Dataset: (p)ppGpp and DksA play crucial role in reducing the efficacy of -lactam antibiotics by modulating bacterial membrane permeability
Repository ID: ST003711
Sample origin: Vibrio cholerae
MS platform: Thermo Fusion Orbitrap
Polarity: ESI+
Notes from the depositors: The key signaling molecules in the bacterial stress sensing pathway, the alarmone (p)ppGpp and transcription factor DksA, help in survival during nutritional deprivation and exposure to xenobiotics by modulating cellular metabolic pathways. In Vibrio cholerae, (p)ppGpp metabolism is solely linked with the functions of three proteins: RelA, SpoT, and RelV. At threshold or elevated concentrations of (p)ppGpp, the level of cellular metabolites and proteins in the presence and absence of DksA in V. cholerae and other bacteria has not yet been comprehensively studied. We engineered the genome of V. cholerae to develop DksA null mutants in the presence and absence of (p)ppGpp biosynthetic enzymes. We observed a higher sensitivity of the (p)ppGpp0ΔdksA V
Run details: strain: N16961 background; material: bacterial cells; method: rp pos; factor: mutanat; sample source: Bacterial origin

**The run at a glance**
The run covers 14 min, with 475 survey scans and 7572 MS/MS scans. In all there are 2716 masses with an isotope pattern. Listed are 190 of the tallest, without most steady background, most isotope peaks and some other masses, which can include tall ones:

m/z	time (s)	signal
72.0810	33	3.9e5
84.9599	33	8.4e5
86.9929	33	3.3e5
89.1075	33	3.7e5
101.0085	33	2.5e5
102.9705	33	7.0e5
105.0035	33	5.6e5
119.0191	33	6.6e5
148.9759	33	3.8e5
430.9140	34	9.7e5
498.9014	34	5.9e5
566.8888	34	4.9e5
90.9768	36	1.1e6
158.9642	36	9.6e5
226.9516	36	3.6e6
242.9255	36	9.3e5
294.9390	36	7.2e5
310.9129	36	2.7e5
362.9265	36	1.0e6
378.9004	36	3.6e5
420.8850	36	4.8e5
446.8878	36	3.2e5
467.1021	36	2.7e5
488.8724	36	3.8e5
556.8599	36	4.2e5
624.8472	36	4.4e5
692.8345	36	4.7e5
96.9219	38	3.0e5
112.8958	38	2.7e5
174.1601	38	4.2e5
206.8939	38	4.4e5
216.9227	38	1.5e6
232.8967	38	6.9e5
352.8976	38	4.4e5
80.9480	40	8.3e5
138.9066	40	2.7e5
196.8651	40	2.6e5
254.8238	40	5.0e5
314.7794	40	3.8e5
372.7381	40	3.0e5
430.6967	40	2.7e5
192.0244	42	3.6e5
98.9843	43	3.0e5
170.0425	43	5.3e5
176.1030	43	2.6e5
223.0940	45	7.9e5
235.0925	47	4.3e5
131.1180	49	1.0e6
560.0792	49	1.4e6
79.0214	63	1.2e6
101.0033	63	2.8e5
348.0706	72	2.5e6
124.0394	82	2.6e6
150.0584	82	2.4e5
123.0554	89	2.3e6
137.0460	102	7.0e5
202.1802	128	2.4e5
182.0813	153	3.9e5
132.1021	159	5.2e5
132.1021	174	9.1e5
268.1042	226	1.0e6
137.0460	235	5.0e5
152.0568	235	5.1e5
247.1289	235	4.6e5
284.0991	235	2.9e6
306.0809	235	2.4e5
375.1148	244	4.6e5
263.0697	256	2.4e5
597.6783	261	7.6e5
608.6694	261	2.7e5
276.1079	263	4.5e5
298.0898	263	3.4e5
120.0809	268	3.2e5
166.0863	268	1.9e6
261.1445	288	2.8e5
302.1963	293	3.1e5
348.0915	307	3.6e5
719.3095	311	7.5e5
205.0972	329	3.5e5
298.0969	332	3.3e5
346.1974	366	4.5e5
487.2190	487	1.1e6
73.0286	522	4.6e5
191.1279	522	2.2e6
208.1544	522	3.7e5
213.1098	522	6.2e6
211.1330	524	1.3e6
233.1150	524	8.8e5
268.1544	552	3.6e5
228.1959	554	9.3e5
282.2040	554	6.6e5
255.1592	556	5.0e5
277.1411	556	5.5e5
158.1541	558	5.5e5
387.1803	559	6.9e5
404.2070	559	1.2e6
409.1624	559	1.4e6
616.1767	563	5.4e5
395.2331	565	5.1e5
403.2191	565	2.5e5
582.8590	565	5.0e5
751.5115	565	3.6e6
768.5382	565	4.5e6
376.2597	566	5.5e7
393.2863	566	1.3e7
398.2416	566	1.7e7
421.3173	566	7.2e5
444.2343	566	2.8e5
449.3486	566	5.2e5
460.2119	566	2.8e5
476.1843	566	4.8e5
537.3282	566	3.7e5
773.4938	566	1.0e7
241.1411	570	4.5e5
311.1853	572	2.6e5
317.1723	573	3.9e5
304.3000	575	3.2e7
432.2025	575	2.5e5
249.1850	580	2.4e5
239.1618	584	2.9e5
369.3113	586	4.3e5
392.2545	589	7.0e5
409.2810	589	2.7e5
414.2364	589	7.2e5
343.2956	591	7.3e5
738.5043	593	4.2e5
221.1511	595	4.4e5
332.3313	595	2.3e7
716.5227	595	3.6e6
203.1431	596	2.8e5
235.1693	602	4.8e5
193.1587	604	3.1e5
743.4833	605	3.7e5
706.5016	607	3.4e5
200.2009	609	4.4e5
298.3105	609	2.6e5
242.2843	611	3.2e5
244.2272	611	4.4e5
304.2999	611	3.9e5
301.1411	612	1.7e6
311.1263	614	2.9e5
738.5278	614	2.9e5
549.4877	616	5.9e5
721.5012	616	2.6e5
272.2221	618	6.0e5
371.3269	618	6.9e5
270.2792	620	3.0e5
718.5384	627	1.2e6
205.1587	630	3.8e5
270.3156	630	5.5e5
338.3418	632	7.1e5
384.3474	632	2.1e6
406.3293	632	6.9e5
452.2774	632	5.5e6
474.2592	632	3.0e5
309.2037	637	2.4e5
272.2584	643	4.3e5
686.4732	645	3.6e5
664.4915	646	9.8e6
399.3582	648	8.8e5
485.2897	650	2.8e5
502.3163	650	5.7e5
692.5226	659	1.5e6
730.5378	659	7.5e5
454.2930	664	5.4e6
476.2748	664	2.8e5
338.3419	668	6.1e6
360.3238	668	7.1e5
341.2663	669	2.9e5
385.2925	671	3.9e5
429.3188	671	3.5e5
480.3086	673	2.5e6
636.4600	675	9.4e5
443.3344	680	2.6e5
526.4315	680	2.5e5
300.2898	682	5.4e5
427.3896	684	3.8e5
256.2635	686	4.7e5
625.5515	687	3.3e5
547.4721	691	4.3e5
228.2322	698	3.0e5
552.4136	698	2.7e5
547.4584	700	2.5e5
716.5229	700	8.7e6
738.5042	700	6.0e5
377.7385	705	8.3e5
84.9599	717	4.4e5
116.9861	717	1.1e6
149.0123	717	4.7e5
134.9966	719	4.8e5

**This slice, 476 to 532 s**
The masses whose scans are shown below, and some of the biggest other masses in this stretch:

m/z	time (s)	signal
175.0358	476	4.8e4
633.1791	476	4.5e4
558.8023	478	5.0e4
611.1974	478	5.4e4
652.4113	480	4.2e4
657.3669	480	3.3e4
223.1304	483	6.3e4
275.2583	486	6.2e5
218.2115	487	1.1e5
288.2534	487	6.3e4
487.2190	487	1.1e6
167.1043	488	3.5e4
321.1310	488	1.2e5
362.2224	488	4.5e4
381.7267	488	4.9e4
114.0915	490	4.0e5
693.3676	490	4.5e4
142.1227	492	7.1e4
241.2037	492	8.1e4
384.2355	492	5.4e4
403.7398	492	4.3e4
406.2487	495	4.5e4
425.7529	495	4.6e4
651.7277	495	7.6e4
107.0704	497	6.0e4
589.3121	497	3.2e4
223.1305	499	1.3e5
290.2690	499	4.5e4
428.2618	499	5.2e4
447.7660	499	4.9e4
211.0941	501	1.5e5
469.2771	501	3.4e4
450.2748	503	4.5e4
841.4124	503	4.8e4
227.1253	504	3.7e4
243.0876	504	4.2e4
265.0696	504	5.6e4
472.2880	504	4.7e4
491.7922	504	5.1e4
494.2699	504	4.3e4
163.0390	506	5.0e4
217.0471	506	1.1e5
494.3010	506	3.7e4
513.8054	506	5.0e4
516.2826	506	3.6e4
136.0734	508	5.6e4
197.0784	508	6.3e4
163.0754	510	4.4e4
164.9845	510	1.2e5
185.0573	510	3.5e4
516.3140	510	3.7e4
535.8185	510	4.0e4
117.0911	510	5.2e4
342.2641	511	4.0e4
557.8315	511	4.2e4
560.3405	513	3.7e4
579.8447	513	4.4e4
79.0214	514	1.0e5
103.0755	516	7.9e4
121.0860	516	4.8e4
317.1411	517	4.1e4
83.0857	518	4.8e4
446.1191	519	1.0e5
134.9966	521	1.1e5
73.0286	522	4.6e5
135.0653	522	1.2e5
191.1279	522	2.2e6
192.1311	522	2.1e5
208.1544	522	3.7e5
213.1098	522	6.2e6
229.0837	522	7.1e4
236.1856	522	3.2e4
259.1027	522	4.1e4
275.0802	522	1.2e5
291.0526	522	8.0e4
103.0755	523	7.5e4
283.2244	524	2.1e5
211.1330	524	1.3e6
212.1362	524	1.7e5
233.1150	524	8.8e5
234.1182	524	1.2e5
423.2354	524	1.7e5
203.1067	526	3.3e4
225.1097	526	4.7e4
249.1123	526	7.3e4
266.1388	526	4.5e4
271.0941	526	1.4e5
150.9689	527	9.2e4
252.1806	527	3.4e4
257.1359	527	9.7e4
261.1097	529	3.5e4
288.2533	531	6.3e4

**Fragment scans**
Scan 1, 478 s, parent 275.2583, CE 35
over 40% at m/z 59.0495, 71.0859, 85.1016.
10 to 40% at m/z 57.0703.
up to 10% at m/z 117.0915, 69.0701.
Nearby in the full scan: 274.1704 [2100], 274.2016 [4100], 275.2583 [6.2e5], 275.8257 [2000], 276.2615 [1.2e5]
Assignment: Ion C16H35O3+, likely [M+H]+ of C16H34O3; structure open. (p = 0.99).
Fragment ions: 57.0703 C4H9+ | 59.0495 C3H7O+ | 69.0701 C5H9+ | 71.0859 C5H11+ | 85.1016 C6H13+ | 117.0915 C6H13O2+
Ranked candidates for C16H34O3 [M+H]+: 1-(1-decoxypropan-2-yloxy)propan-2-ol, CCCCCCCCCCOCC(C)OCC(C)O 11% | CC(C)CCCC(C)CCOCC(C)OCC(C)O (in silico) 8% | something else 81%

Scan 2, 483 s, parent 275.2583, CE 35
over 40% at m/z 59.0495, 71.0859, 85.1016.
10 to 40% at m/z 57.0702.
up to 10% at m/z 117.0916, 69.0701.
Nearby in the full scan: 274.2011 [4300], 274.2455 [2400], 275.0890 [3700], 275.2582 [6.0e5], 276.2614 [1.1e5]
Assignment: Ion C16H35O3+, likely [M+H]+ of C16H34O3; structure open. (p = 0.99).
Fragment ions: 57.0702 C4H9+ | 59.0495 C3H7O+ | 71.0859 C5H11+ | 85.1016 C6H13+ | 117.0916 C6H13O2+
Ranked candidates for C16H34O3 [M+H]+: 1-(1-decoxypropan-2-yloxy)propan-2-ol, CCCCCCCCCCOCC(C)OCC(C)O 11% | CC(C)CCCC(C)CCOCC(C)OCC(C)O (in silico) 8% | something else 81%

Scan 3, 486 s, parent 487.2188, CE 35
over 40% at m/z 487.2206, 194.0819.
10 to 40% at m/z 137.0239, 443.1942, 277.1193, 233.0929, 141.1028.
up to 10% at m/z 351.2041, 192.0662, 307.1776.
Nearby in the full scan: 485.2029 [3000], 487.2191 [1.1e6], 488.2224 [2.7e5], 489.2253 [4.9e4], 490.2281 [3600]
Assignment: Ion C24H31N4O7+, likely [M+H]+ of C24H30N4O7; structure open. (p = 0.96). Class: Benzene and substituted derivatives.
Fragment ions: 137.0239 C7H5O3+ | 141.1028 C7H13N2O+ | 192.0662 C10H10NO3+ | 194.0819 C10H12NO3+ | 233.0929 C12H13N2O3+ | 277.1193 C14H17N2O4+ | 351.2041 C17H27N4O4+ | 443.1942 C22H27N4O6+ | 487.2206 precursor
Ranked candidates: CC1OC(c2cccc(O)c2O)=NC1C(=O)NCCCNCCCNC(=O)c1cccc(O)c1O as [M+H]+ (in silico) 19% | CC(O)C(NC(=O)c1cccc(O)c1O)C(=O)NCCCNCCCNC(=O)c1cccc(O)c1O as [M+H-H2O]+ 6% | something else 75%

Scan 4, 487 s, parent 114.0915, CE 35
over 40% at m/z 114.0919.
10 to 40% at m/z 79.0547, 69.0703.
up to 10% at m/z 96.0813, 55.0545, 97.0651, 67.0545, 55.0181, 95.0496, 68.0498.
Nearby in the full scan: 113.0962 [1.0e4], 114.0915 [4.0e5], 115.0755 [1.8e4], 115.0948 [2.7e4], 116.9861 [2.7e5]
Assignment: Ion formula C6H12NO+; adduct and structure open. (p = 1.00).
Fragment ions: 55.0181 C3H3O+ | 55.0545 C4H7+ | 67.0545 C5H7+ | 68.0498 C4H6N+ | 69.0703 C5H9+ | 79.0547 C6H7+ | 96.0813 C6H10N+ | 97.0651 C6H9O+ | 114.0919 precursor

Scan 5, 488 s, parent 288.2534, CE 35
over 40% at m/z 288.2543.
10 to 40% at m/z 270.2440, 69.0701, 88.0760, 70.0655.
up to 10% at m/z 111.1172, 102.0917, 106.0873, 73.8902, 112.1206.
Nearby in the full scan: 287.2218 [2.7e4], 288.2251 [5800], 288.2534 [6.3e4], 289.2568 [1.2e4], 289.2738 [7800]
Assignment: Ion formula C16H34NO3+; adduct and structure open. (p = 1.00).
Fragment ions: 69.0701 C5H9+ | 70.0655 C4H8N+ | 88.0760 C4H10NO+ | 102.0917 C5H12NO+ | 106.0873 C4H12NO2+ | 111.1172 C8H15+ | 270.2440 C16H32NO2+ | 288.2543 precursor

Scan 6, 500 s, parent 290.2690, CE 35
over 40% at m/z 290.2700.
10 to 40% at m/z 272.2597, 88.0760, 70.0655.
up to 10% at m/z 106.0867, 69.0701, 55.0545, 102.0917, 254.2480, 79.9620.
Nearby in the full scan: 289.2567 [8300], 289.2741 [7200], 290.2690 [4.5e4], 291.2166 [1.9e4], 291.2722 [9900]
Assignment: Ion C16H36NO3+, likely [M+H]+ of C16H35NO3; structure open. (p = 0.94).
Fragment ions: 55.0545 C4H7+ | 69.0701 C5H9+ | 70.0655 C4H8N+ | 88.0760 C4H10NO+ | 102.0917 C5H12NO+ | 106.0867 C4H12NO2+ | 254.2480 C16H32NO+ | 272.2597 C16H34NO2+ | 290.2700 precursor
Ranked candidates for C16H35NO3 [M+H]+: 1-[bis(2-hydroxyethyl)amino]dodecan-2-ol, CCCCCCCCCCC(O)CN(CCO)CCO 14% | something else 86%

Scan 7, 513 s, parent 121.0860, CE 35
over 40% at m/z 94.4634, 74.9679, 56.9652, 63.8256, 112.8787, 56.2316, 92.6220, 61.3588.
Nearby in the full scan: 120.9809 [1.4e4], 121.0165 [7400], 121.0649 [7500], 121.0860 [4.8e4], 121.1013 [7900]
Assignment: Best ion formula, uncertain: C5H13O3+. Some main peaks are unassigned, so the spectrum may be mixed.

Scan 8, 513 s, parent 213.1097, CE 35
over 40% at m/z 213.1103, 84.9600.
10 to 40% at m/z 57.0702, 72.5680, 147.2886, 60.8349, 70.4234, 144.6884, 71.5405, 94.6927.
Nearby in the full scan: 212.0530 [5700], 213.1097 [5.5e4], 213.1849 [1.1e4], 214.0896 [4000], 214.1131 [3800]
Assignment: Ion formula C9H18NaO4+; adduct and structure open. Another ion of the same compound would help confirm this. Some main peaks are unassigned, so the spectrum may be mixed.

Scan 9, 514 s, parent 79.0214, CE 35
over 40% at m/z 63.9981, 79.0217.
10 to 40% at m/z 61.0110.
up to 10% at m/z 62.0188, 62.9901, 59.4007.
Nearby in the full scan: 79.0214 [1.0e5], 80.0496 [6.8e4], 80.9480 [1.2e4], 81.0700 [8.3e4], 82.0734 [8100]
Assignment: [M+H]+ of C2H6OS: Dimethyl sulfoxide, C[S+](C)[O-]. (p = 0.90).
Fragment ions: 61.0110 C2H5S+ | 79.0217 precursor
Ranked candidates for C2H6OS [M+H]+: Dimethyl sulfoxide, C[S+](C)[O-] 90% | something else 10%

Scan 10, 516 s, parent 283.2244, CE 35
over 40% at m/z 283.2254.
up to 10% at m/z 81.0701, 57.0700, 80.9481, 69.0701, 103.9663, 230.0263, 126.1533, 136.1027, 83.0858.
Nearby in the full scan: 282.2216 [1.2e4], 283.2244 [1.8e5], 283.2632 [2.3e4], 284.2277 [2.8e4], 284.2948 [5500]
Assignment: Ion formula C15H32NaO3+; adduct and structure open. Another ion of the same compound would help confirm this.

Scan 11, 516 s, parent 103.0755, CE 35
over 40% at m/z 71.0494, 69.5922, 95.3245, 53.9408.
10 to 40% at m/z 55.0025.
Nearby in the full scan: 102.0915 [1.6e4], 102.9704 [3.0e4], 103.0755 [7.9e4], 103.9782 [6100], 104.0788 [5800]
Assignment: Ion C5H11O2+, likely [M+H]+ of C5H10O2; structure open. Some main peaks are unassigned, so the spectrum may be mixed.

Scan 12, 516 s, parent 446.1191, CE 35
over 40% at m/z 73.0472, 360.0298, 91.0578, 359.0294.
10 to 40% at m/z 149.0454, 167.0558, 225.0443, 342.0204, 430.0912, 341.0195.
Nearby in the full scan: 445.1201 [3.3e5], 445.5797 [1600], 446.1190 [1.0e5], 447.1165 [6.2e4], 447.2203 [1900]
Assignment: Reads as siloxane background ion. (p = 0.95)

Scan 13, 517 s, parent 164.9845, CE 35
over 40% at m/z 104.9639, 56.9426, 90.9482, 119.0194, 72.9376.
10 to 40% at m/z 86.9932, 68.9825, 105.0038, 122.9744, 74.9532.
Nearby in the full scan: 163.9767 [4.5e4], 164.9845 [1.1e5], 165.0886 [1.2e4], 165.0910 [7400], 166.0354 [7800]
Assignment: Reads as inorganic or metal-containing ion. (p = 0.80)

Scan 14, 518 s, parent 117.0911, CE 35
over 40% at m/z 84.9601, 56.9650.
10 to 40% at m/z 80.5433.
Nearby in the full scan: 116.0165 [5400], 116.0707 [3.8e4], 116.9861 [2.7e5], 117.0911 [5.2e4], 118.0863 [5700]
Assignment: Best ion formula, uncertain: C6H13O2+. A better scan would help confirm this. Some main peaks are unassigned, so the spectrum may be mixed. The spectrum may be mixed.

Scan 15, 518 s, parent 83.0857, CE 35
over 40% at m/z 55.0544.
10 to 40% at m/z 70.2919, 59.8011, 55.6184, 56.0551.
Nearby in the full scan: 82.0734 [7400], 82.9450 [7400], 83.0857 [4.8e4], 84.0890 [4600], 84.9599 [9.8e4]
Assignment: Ion formula C6H11+; adduct and structure open. A better scan would help confirm this. (p = 0.97).
Fragment ions: 55.0544 C4H7+
Ranked candidates for C6H12O [M+H-H2O]+: 1-hexen-3-ol, C=CC(O)CCC 14% | 3-Hexen-1-ol, CCC=CCCO 6% | Cyclohexanol, OC1CCCCC1 4% | 3-Methyl-1-penten-3-ol, C=CC(C)(O)CC 4% | something else 72%

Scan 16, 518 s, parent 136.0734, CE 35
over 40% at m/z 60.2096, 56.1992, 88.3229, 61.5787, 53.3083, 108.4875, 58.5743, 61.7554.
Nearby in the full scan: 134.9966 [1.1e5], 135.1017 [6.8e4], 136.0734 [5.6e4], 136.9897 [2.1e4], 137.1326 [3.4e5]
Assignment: Ion formula C6H11NNaO+; adduct and structure open. Another ion of the same compound would help confirm this. Some main peaks are unassigned, so the spectrum may be mixed.

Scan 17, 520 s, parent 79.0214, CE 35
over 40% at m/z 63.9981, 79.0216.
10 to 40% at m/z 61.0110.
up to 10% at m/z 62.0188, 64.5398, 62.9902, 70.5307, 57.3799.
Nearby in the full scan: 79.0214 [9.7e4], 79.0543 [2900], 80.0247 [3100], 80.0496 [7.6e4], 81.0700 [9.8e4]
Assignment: [M+H]+ of C2H6OS: Dimethyl sulfoxide, C[S+](C)[O-]. (p = 0.91).
Fragment ions: 61.0110 C2H5S+ | 79.0216 precursor
Ranked candidates for C2H6OS [M+H]+: Dimethyl sulfoxide, C[S+](C)[O-] 91% | something else 9%

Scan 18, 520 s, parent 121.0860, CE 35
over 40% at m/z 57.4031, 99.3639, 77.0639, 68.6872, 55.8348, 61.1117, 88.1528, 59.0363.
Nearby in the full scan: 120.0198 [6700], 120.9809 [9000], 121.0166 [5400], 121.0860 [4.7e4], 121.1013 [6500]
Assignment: Best ion formula, uncertain: C5H13O3+. A better scan would help confirm this. Some main peaks are unassigned, so the spectrum may be mixed.

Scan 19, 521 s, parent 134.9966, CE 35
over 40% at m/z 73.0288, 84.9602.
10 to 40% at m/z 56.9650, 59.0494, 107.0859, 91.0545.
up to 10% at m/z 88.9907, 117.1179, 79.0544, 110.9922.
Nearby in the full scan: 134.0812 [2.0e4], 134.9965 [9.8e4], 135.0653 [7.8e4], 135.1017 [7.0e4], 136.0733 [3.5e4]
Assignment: Reads as metal adduct ion. A better scan would help confirm this. (p = 0.83) The spectrum may be mixed.

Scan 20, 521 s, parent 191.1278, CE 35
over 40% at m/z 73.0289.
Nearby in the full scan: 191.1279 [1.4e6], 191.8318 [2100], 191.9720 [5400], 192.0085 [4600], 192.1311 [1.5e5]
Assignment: Elutes with scan 8, and together they fit one molecule, C9H18O4, as [M+Na]+ there and [M+H]+ here. So this ion is probably C9H19O4+.
Fragment ions: 73.0289 C3H5O2+
Ranked candidates for C9H18O4 [M+H]+: 2-(2-butoxyethoxy)ethyl formate, CCCCOCCOCCOC=O 26% | something else 74%

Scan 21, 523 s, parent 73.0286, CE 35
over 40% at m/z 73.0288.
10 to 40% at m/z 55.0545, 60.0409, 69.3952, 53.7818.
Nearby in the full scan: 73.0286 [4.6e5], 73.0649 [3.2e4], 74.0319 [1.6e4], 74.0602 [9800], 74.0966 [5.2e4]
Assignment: Elutes with scan 20, which has this ion among its fragments, so it may be a piece broken off in the ion source. Going by this scan only: Ion formula C3H5O2+; adduct and structure open. May be an in-source fragment.

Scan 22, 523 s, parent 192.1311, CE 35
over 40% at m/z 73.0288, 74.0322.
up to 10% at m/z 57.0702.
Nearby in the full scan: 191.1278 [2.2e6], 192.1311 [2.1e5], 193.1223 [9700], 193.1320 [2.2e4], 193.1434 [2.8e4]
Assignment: Ion C9H19O4+, likely [M+H]+ of C9H18O4; structure open. The selected precursor is its M+1 isotope peak. (p = 0.88)

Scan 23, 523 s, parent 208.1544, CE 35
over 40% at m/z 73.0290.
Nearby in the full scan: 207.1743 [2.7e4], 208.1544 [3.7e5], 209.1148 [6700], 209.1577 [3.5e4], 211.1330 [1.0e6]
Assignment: Appears at about the same time as scan 20, and together they fit one molecule, C9H18O4, as [M+H]+ there and [M+NH4]+ here. That would make the ion C9H22NO4+.
Fragment ions: 73.0290 C3H5O2+

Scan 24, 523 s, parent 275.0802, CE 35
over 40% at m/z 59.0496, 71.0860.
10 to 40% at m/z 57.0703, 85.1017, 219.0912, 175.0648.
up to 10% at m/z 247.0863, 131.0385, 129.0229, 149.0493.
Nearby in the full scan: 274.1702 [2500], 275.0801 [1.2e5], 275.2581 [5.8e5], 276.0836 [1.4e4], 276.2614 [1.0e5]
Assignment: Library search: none. Candidate ion formulas, none certain: C8H21O6P2+, score 0.15. Low-mass fragments fit 85.1017 C6H13+, 71.0860 C5H11+, 59.0496 C3H7O+, 57.0703 C4H9+. The spectrum may be mixed.

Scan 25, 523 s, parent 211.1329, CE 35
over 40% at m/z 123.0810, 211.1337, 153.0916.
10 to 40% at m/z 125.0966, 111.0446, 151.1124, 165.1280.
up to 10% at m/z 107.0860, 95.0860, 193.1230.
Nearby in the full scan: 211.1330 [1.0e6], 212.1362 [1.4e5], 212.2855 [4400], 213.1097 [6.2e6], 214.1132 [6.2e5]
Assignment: Ion formula C12H19O3+; adduct and structure open. (p = 1.00).
Fragment ions: 95.0860 C7H11+ | 107.0860 C8H11+ | 111.0446 C6H7O2+ | 123.0810 C8H11O+ | 125.0966 C8H13O+ | 151.1124 C10H15O+ | 153.0916 C9H13O2+ | 165.1280 C11H17O+ | 193.1230 C12H17O2+ | 211.1337 precursor

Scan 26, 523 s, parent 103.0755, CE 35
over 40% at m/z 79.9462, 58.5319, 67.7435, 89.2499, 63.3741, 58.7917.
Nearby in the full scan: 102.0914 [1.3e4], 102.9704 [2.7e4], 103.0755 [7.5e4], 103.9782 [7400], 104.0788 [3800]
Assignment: Ion formula C5H11O2+; adduct and structure open. A better scan would help confirm this. Some main peaks are unassigned, so the spectrum may be mixed.

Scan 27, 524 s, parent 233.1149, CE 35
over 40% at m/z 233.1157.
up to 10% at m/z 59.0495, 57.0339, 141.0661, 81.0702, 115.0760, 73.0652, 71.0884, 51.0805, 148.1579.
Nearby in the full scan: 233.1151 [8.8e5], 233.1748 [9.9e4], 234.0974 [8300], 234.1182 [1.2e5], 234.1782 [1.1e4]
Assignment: Ion formula C12H18NaO3+; adduct and structure open. Another ion of the same compound would help confirm this. (p = 0.97).
Fragment ions: 57.0339 C3H5O+ | 59.0495 C3H7O+ | 73.0652 C4H9O+ | 81.0702 C6H9+ | 115.0760 C6H11O2+ | 233.1157 precursor

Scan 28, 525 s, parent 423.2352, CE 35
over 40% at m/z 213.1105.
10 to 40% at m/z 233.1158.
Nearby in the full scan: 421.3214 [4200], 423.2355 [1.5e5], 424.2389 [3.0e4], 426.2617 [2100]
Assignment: Best ion formula, uncertain: C21H36NaO7+. A better scan would help confirm this. (p = 0.76).
Fragment ions: 213.1105 C9H18NaO4+ | 233.1158 C12H18NaO3+

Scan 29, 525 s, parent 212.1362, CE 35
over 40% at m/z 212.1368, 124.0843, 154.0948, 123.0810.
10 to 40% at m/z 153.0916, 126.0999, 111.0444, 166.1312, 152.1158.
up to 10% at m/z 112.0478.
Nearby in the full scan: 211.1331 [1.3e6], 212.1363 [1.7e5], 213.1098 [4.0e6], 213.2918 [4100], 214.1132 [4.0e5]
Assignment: Ion formula C12H19O3+; adduct and structure open. The selected precursor is its M+1 isotope peak.

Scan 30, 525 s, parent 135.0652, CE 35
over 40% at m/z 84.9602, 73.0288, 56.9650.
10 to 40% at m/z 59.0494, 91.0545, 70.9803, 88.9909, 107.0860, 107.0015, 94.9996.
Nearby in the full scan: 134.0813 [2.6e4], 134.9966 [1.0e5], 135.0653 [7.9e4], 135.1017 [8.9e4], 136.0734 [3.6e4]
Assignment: Ion C5H11O4+, likely [M+H]+ of C5H10O4; structure open. Some main peaks are unassigned, so the spectrum may be mixed. The spectrum may be mixed.

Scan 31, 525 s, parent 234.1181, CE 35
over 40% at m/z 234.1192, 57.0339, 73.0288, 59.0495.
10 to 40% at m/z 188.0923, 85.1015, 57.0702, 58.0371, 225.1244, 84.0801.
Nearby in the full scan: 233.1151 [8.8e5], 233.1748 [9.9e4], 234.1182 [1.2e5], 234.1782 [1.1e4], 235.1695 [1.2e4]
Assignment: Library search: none. Formula: undetermined. Low-mass fragments fit 85.1015 C6H13+, 73.0288 C3H5O2+, 59.0495 C3H7O+, 57.0702 C4H9+, 57.0339 C3H5O+.

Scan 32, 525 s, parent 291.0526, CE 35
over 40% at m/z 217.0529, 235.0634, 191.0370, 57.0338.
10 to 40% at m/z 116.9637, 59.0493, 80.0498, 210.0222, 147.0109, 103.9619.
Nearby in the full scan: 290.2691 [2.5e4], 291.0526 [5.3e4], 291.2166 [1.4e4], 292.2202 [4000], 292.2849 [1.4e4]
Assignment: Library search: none. Candidate ion formulas, none certain: C5H16N4O6PS+, score 0.16. Neutral losses: C2H2O3 to 217.0529. Low-mass fragments fit 80.0498 C5H6N+, 59.0493 C3H7O+, 57.0338 C3H5O+.

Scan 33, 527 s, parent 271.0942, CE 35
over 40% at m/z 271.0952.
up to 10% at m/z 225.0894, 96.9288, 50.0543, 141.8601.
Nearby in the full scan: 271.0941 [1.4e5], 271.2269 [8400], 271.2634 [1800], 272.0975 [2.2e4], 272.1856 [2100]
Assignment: Best ion formula, uncertain: C14H16NaO4+.

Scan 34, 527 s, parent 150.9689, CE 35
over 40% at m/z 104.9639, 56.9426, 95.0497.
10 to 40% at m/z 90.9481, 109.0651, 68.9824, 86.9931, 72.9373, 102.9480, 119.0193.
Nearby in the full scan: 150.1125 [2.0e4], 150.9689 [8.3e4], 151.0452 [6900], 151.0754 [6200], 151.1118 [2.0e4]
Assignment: Reads as inorganic or metal-containing ion. (p = 0.80)

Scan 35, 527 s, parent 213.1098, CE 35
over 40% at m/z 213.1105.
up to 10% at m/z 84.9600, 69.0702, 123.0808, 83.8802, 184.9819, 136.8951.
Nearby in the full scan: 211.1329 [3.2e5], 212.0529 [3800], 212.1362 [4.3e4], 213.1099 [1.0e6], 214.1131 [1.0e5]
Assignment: Appears at about the same time as scan 20, and together they fit one molecule, C9H18O4, as [M+H]+ there and [M+Na]+ here. That would make the ion C9H18NaO4+.

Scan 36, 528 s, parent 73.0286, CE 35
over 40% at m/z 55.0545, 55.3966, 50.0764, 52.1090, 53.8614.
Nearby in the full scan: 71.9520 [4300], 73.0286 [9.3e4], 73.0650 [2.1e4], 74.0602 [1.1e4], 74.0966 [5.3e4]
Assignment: Comes out with scan 20, whose fragments include this mass, so it may be a piece formed before the scan. Without that clue: Ion formula C3H5O2+; adduct and structure open. May be an in-source fragment. Some main peaks are unassigned, so the spectrum may be mixed.

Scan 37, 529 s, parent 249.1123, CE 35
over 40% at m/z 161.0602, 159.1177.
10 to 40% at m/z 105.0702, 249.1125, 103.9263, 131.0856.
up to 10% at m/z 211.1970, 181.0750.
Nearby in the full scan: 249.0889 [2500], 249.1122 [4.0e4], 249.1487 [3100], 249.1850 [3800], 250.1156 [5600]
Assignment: Appears at about the same time as scan 33, and the two masses fit one molecule, C14H16O4, as [M+Na]+ there and [M+H]+ here. The ion is then C14H17O4+.
Fragment ions: 105.0702 C8H9+ | 131.0856 C10H11+ | 159.1177 C12H15+ | 161.0602 C10H9O2+ | 249.1125 precursor

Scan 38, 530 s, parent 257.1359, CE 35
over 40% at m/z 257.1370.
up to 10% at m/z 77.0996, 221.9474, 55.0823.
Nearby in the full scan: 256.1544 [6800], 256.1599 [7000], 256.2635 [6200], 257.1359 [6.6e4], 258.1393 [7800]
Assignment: Ion formula C11H22NaO5+; adduct and structure open. Another ion of the same compound would help confirm this.

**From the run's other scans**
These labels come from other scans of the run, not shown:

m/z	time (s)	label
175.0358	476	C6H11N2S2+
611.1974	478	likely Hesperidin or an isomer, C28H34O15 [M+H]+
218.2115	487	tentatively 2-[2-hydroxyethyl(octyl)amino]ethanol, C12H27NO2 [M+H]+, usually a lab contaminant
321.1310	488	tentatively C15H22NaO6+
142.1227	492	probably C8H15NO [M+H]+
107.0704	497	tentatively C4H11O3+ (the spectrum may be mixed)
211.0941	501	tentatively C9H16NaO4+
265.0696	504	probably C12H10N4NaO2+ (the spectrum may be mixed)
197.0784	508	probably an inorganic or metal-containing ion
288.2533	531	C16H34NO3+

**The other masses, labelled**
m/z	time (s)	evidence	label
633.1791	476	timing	probably [M+Na]+ of the molecule that gives 611.1974 (likely Hesperidin or an isomer)
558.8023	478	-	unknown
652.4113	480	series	probably a PEG-type polymer or detergent, in a series 44.026 Da apart in neutral mass
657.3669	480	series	probably a PEG-type polymer or detergent, in a series 44.026 Da apart in neutral mass
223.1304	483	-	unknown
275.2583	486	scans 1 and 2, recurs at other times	probably C16H34O3 [M+H]+ (perhaps background, or a peak's tail)
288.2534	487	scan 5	C16H34NO3+
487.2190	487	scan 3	probably C24H30N4O7 [M+H]+
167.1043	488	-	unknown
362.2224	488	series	probably a PEG-type polymer or detergent, in a series 44.026 Da apart in neutral mass
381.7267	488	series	probably a PEG-type polymer or detergent, in a series 44.026 Da apart in neutral mass
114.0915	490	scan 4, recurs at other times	C6H12NO+ (perhaps background, or a peak's tail)
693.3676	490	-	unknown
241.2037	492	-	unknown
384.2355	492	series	probably a PEG-type polymer or detergent, in a series 44.026 Da apart in neutral mass
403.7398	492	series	probably a PEG-type polymer or detergent, in a series 44.026 Da apart in neutral mass
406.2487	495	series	probably a PEG-type polymer or detergent, in a series 44.026 Da apart in neutral mass
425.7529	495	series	probably a PEG-type polymer or detergent, in a series 44.026 Da apart in neutral mass
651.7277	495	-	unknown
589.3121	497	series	probably a PEG-type polymer or detergent, in a series 44.026 Da apart in neutral mass
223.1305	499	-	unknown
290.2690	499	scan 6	probably C16H35NO3 [M+H]+
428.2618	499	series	probably a PEG-type polymer or detergent, in a series 44.026 Da apart in neutral mass
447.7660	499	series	probably a PEG-type polymer or detergent, in a series 44.026 Da apart in neutral mass
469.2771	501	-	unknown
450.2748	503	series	probably a PEG-type polymer or detergent, in a series 44.026 Da apart in neutral mass
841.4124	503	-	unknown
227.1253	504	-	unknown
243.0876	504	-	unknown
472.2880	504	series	probably a PEG-type polymer or detergent, in a series 44.026 Da apart in neutral mass
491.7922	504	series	probably a PEG-type polymer or detergent, in a series 44.026 Da apart in neutral mass
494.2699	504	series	probably a PEG-type polymer or detergent, in a series 44.026 Da apart in neutral mass
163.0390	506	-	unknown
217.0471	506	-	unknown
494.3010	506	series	probably a PEG-type polymer or detergent, in a series 44.026 Da apart in neutral mass
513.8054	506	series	probably a PEG-type polymer or detergent, in a series 44.026 Da apart in neutral mass
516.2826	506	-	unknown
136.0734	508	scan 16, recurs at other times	probably C6H11NNaO+ (the spectrum may be mixed) (perhaps background, or a peak's tail)
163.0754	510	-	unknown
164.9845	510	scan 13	probably an inorganic or metal-containing ion
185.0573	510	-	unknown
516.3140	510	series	probably a PEG-type polymer or detergent, in a series 44.026 Da apart in neutral mass
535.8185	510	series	probably a PEG-type polymer or detergent, in a series 44.026 Da apart in neutral mass
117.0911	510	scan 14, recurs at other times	tentatively C6H13O2+ (the spectrum may be mixed) (perhaps background, or a peak's tail)
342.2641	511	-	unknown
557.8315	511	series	probably a PEG-type polymer or detergent, in a series 44.026 Da apart in neutral mass
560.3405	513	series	probably a PEG-type polymer or detergent, in a series 44.026 Da apart in neutral mass
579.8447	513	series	probably a PEG-type polymer or detergent, in a series 44.026 Da apart in neutral mass
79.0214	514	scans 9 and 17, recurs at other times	Dimethyl sulfoxide, C2H6OS [M+H]+, usually a lab contaminant (perhaps background, or a peak's tail)
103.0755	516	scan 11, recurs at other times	probably C5H10O2 [M+H]+ (the spectrum may be mixed) (perhaps background, or a peak's tail)
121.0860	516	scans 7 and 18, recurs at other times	tentatively C5H13O3+ (the spectrum may be mixed) (perhaps background, or a peak's tail)
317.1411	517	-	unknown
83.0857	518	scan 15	probably C6H11+
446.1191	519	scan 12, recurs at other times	probably a siloxane background ion (perhaps background, or a peak's tail)
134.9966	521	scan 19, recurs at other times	probably a metal adduct ion (perhaps background, or a peak's tail)
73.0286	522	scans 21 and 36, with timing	C3H5O2+, probably an in-source fragment of the molecule that gives 191.1279 (C9H18O4)
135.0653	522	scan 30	probably C5H10O4 [M+H]+ (the spectrum may be mixed)
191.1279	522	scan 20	probably C9H18O4 [M+H]+
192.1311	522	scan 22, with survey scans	probably an isotope peak of 191.1279
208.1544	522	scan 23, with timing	probably [M+NH4]+ of the molecule that gives 191.1279 (C9H18O4)
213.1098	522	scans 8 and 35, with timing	probably [M+Na]+ of the molecule that gives 191.1279 (C9H18O4)
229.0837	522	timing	probably [M+K]+ of the molecule that gives 191.1279 (C9H18O4)
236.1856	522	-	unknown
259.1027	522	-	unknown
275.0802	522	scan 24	unknown
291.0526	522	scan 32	unknown
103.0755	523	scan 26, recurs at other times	probably C5H11O2+ (the spectrum may be mixed) (perhaps background, or a peak's tail)
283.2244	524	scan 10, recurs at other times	probably C15H32NaO3+ (perhaps background, or a peak's tail)
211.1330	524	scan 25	C12H19O3+
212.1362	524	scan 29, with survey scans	probably an isotope peak of 211.1330
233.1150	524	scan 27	probably C12H18NaO3+
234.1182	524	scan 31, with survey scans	probably an isotope peak of 233.1150
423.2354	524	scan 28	tentatively C21H36NaO7+
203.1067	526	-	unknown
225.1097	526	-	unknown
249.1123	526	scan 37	probably C14H16O4 [M+H]+
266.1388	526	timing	probably [M+NH4]+ of the molecule that gives 249.1123 (C14H16O4)
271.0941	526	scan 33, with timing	probably [M+Na]+ of the molecule that gives 249.1123 (C14H16O4)
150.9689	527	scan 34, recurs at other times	probably an inorganic or metal-containing ion (perhaps background, or a peak's tail)
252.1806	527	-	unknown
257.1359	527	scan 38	probably C11H22NaO5+
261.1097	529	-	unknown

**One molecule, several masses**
- At 478 s, 2 masses probably come from one molecule, likely Hesperidin or an isomer (C28H34O15): 611.1974 [M+H]+ and 633.1791 [M+Na]+.
- At 522 s, 5 masses probably come from one molecule, C9H18O4: 191.1279 [M+H]+, 213.1098 [M+Na]+, 208.1544 [M+NH4]+, 229.0837 [M+K]+ and 73.0286 fragment.
- At 526 s, 3 masses probably come from one molecule, C14H16O4: 249.1123 [M+H]+, 271.0941 [M+Na]+ and 266.1388 [M+NH4]+.